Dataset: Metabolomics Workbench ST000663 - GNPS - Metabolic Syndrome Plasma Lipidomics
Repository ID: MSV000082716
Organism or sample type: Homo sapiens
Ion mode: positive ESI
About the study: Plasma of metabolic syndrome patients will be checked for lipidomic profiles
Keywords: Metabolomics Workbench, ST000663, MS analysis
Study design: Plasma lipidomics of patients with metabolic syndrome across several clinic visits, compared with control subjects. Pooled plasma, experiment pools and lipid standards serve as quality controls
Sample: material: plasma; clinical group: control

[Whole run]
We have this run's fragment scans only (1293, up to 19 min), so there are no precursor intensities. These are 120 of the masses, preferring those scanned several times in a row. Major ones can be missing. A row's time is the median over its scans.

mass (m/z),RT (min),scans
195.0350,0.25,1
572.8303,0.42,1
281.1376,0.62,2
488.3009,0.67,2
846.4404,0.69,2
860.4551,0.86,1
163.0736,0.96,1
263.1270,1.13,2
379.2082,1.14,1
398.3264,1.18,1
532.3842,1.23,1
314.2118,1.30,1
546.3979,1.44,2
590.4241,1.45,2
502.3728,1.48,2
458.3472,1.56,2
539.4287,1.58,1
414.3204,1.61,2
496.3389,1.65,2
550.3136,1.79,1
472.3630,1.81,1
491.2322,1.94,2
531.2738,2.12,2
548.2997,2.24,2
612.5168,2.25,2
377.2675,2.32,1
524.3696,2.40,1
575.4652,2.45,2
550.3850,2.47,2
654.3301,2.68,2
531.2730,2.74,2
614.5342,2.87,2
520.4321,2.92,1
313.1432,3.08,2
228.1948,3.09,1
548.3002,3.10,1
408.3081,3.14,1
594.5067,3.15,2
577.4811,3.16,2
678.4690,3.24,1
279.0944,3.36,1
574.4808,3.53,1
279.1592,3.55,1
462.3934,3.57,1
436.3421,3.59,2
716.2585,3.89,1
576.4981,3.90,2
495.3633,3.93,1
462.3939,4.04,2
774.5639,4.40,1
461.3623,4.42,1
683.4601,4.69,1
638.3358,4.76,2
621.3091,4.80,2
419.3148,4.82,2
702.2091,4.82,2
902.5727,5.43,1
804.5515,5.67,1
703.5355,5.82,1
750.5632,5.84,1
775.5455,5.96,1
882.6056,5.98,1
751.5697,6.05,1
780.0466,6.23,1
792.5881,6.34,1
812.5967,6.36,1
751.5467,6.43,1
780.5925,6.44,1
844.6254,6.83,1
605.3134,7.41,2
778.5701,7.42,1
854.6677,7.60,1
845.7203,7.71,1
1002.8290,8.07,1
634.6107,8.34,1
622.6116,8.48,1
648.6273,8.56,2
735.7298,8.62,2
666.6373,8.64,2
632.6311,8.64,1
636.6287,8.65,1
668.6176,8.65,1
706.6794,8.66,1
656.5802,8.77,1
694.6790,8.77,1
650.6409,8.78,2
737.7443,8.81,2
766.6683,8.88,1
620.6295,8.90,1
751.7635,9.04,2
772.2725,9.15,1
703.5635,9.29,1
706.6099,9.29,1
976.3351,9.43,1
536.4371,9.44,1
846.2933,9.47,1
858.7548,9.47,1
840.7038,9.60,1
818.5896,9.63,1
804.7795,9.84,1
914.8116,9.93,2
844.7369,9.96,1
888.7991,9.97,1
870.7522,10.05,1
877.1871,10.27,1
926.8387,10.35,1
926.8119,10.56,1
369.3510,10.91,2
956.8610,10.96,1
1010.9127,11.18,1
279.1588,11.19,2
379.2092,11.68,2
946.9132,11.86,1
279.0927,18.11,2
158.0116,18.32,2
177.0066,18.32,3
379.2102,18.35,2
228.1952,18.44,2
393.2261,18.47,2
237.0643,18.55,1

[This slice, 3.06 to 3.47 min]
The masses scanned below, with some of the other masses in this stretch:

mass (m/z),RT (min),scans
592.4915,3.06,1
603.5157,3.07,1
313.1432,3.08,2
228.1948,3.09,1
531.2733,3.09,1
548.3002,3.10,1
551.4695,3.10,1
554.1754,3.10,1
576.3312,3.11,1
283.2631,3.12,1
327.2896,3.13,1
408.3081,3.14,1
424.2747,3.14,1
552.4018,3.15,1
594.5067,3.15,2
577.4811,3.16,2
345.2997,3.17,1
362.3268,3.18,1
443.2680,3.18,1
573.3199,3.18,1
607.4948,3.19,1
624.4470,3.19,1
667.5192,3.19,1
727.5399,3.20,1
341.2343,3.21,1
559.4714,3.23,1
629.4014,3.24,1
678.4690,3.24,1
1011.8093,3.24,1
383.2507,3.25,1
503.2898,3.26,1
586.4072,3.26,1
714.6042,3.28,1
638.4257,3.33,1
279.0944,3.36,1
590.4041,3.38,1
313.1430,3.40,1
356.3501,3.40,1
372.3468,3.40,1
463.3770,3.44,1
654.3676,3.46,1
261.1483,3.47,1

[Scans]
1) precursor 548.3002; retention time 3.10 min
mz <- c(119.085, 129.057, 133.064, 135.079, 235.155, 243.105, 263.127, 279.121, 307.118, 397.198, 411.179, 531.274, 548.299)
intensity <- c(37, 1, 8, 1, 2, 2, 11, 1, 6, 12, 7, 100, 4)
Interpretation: Neutral losses: NH3 to 531.274. C33H42NO6+; most likely C33H38O6 as [M+NH4]+. No structure assigned. Estimated probability 0.90.

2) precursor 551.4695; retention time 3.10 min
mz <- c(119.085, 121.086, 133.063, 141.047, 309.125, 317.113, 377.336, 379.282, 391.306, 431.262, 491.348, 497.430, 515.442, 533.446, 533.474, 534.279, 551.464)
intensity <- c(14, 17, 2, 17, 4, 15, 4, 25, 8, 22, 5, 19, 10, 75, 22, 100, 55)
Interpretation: Fragments with one fitting formula: 121.086 C5H13O3+, 119.085 C9H11+.

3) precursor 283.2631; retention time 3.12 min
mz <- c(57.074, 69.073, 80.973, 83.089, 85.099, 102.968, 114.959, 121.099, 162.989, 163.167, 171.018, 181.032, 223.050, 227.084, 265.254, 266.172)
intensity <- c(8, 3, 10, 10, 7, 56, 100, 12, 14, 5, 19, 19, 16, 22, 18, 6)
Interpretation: Neutral losses: H2O to 265.254. Best ion formula, uncertain: C18H35O2+. A better scan would help confirm this. Some main peaks are unassigned, so the spectrum may be mixed.

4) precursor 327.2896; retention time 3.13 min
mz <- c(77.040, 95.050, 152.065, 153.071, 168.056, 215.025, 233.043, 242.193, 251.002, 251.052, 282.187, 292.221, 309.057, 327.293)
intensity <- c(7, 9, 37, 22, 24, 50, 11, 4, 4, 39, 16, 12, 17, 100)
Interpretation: Best ion formula, uncertain: C20H39O3+. A better scan would help confirm this.

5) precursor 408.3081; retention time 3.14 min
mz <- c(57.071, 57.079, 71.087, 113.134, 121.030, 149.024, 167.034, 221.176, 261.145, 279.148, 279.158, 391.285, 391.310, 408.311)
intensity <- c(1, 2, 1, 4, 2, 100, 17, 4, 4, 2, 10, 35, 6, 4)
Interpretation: C24H42NO4+; most likely C24H38O4 as [M+NH4]+. No structure assigned. Estimated probability 0.87.

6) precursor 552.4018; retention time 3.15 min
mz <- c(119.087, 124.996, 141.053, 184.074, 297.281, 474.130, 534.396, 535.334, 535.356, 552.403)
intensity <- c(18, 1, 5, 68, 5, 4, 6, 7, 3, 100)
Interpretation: C28H59NO7P+; most likely C28H58NO7P as [M+H]+. No structure assigned. Estimated probability 0.93. Likely class: Glycerophospholipids.
Candidates for C28H58NO7P [M+H]+, with the chance of each: CC(C)CCCCCCCCCCCCCC(C)CC(=O)OCC(O)COP(=O)([O-])OCC[N+](C)(C)C 0.12; CCCCCCCCCCCCCCCCOC(C)(C)C(COP(=O)([O-])OCC[N+](C)(C)C)OC(C)=O 0.04; something else 0.84

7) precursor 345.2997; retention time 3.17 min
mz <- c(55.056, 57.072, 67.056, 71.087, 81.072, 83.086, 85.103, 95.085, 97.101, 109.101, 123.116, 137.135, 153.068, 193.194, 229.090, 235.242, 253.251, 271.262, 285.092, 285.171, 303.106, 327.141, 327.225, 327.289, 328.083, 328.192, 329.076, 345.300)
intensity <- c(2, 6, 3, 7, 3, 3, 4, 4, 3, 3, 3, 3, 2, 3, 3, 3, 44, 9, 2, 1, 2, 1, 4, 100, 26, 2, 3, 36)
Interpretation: Neutral losses: H2O to 327.289. Assigned product ions: 327.289 C20H39O3+, 271.262 C17H35O2+, 253.251 C17H33O+, 95.085 C7H11+. A weak lead: MG 17:0, C20H40O4, [M+H]+. Estimated probability 0.62.

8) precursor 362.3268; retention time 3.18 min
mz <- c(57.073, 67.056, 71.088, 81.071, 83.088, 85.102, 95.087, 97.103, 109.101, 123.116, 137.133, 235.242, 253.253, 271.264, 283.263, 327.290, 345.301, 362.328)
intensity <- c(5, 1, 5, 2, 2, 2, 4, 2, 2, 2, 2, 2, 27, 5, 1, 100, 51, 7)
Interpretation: Elutes with scan 7, and the two masses fit one molecule, C20H40O4, as [M+H]+ there and [M+NH4]+ here. Neutral losses: NH3 to 345.301, H2O + NH3 to 327.290. Probably MG 17:0, C20H40O4, as [M+NH4]+. Estimated probability 0.83.

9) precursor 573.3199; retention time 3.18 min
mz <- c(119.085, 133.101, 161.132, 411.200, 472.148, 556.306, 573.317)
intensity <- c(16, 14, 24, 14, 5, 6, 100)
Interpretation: Fragments with one fitting formula: 161.132 C12H17+, 133.101 C10H13+.

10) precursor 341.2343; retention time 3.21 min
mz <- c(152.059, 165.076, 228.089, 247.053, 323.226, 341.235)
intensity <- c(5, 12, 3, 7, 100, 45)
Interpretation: Likely calcium adduct ion: CaC18H37O3+. Estimated probability 0.53.

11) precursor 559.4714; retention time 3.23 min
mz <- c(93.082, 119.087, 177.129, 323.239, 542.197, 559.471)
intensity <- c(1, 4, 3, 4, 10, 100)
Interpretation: Best ion formula, uncertain: C36H63O4+. A better scan would help confirm this.

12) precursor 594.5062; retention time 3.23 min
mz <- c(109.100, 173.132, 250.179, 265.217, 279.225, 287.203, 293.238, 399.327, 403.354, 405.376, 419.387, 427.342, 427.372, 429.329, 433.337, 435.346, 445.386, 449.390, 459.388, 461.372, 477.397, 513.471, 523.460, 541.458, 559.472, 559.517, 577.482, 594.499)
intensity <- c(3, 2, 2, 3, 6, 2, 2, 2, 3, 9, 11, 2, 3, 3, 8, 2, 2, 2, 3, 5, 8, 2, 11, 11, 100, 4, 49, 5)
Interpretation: Neutral losses: NH3 to 577.482, H2O + NH3 to 559.472. Assigned ions: 577.482 C36H65O5+, 559.472 C36H63O4+, 541.458 C36H61O3+, 419.387 C28H51O2+. C36H68NO5+; most likely C36H64O5 as [M+NH4]+. No structure assigned. Estimated probability 0.84.

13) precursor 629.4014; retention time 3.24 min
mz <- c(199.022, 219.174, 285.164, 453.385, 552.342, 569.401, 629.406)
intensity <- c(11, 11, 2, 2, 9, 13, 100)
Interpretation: C35H58NaO8+; most likely C35H58O8 as [M+Na]+. No structure assigned. Estimated probability 0.91. Likely class: Prenol lipids. This ion alone may not settle the call.

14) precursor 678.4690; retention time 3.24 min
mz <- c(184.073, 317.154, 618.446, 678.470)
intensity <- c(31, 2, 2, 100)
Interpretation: Best ion formula, uncertain: C35H69NO9P+. Estimated probability 0.84. Likely class: Glycerophospholipids.

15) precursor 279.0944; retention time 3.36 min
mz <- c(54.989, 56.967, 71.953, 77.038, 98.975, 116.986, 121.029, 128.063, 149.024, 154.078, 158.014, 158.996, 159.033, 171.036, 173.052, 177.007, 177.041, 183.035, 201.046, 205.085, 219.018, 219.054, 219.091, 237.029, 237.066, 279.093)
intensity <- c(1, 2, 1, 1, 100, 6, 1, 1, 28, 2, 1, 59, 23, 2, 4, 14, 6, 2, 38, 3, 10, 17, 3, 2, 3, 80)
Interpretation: The ion is C18H16OP+. Some main peaks are unassigned, so the spectrum may be mixed.

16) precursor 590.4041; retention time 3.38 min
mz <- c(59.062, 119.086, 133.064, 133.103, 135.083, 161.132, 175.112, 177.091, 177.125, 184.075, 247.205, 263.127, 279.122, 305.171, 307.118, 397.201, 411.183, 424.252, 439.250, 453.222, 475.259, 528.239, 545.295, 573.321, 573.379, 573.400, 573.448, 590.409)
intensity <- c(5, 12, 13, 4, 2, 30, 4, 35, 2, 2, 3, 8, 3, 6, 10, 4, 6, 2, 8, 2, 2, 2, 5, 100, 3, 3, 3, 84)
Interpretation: Fragments with one fitting formula: 161.132 C12H17+, 119.086 C9H11+.

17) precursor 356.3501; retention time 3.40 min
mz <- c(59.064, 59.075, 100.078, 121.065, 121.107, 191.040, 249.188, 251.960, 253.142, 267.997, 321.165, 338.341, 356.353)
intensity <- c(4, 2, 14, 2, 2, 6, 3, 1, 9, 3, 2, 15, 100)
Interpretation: Neutral losses: H2O to 338.341. Best ion formula, uncertain: C22H46NO2+.

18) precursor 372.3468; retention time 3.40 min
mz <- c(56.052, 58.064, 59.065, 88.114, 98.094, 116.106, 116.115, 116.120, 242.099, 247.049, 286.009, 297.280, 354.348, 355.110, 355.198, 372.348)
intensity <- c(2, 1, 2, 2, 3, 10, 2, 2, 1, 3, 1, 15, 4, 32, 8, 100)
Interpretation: Best ion formula, uncertain: C22H46NO3+. A better scan would help confirm this.

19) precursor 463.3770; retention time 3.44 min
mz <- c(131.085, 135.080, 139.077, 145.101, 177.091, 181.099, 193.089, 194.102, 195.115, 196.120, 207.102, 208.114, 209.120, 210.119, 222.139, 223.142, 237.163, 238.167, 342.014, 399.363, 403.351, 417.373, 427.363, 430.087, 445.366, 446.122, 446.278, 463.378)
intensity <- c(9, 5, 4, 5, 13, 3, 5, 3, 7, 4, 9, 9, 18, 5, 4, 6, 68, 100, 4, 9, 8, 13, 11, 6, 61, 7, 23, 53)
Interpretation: Neutral losses: H2O to 445.366, CH2O2 to 417.373. Best ion formula, uncertain: C29H51O4+. Estimated probability 0.54.
Candidates for C29H50O4 [M+H]+, with the chance of each: Alpha-Tocospiro A, CC(=O)C1(O)C(C)=C(C)C(=O)C12CCC(C)(CCCC(C)CCCC(C)CCCC(C)C)O2 0.21; CC(=O)C12OC(C)(CCCC(C)CCCC(C)CCCC(C)C)CCC1(O)C(=O)C(C)=C2C 0.11; CC1=C(CCC(C)(O)CCCC(C)CCCC(C)CCCC(C)C)C(=O)C2(C)OC2(C)C1=O 0.06; CC1=C(C)C(=O)C2(CCC(C)(O)CCCC(C)CCCC(C)CCCC(C)C)OC2(C)C1=O 0.04; something else 0.58

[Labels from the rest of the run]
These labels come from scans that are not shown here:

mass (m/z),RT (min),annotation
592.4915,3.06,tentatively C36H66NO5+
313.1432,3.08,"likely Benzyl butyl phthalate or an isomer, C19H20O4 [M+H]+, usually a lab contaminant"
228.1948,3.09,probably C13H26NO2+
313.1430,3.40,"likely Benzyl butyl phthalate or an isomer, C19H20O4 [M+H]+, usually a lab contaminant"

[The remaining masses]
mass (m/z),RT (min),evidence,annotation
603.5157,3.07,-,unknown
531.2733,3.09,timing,probably [M+H]+ of the molecule that gives 548.3002 (C33H38O6)
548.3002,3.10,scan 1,probably C33H38O6 [M+NH4]+
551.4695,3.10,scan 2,unknown
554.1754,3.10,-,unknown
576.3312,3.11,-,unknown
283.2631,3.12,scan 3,tentatively C18H35O2+ (the spectrum may be mixed)
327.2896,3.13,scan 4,tentatively C20H39O3+
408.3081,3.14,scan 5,probably C24H38O4 [M+NH4]+
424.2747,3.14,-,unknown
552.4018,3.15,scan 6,probably C28H58NO7P [M+H]+
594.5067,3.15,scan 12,probably C36H64O5 [M+NH4]+
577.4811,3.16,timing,probably [M+H]+ of the molecule that gives 594.5067 (C36H64O5)
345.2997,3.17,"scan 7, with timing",probably [M+H]+ of the molecule that gives 362.3268 (likely MG 17:0)
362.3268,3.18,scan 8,"likely MG 17:0, C20H40O4 [M+NH4]+"
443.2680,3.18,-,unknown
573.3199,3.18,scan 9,unknown
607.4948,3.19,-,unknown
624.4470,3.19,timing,probably [M+NH4]+ of the molecule that gives 629.4014 (C35H58O8)
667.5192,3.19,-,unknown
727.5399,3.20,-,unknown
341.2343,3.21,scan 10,probably a calcium adduct ion
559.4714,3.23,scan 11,tentatively C36H63O4+
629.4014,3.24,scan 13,probably C35H58O8 [M+Na]+
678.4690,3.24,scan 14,tentatively C35H69NO9P+
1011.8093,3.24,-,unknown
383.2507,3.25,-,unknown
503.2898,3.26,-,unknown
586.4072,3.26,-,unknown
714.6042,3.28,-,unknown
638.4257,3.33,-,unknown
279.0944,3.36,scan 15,probably C18H16OP+ (the spectrum may be mixed)
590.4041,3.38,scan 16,unknown
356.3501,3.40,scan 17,tentatively C22H46NO2+
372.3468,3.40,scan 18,tentatively C22H46NO3+
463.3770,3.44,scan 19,tentatively C29H51O4+
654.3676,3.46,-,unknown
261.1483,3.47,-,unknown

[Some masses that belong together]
- At 3.10 min, 2 masses probably come from one molecule, C33H38O6: 548.3002 [M+NH4]+ and 531.2733 [M+H]+.
- At 3.15 min, 2 masses probably come from one molecule, C36H64O5: 594.5067 [M+NH4]+ and 577.4811 [M+H]+.
- At 3.18 min, 2 masses probably come from one molecule, likely MG 17:0 (C20H40O4): 362.3268 [M+NH4]+ and 345.2997 [M+H]+.
- At 3.24 min, 2 masses probably come from one molecule, C35H58O8: 629.4014 [M+Na]+ and 624.4470 [M+NH4]+.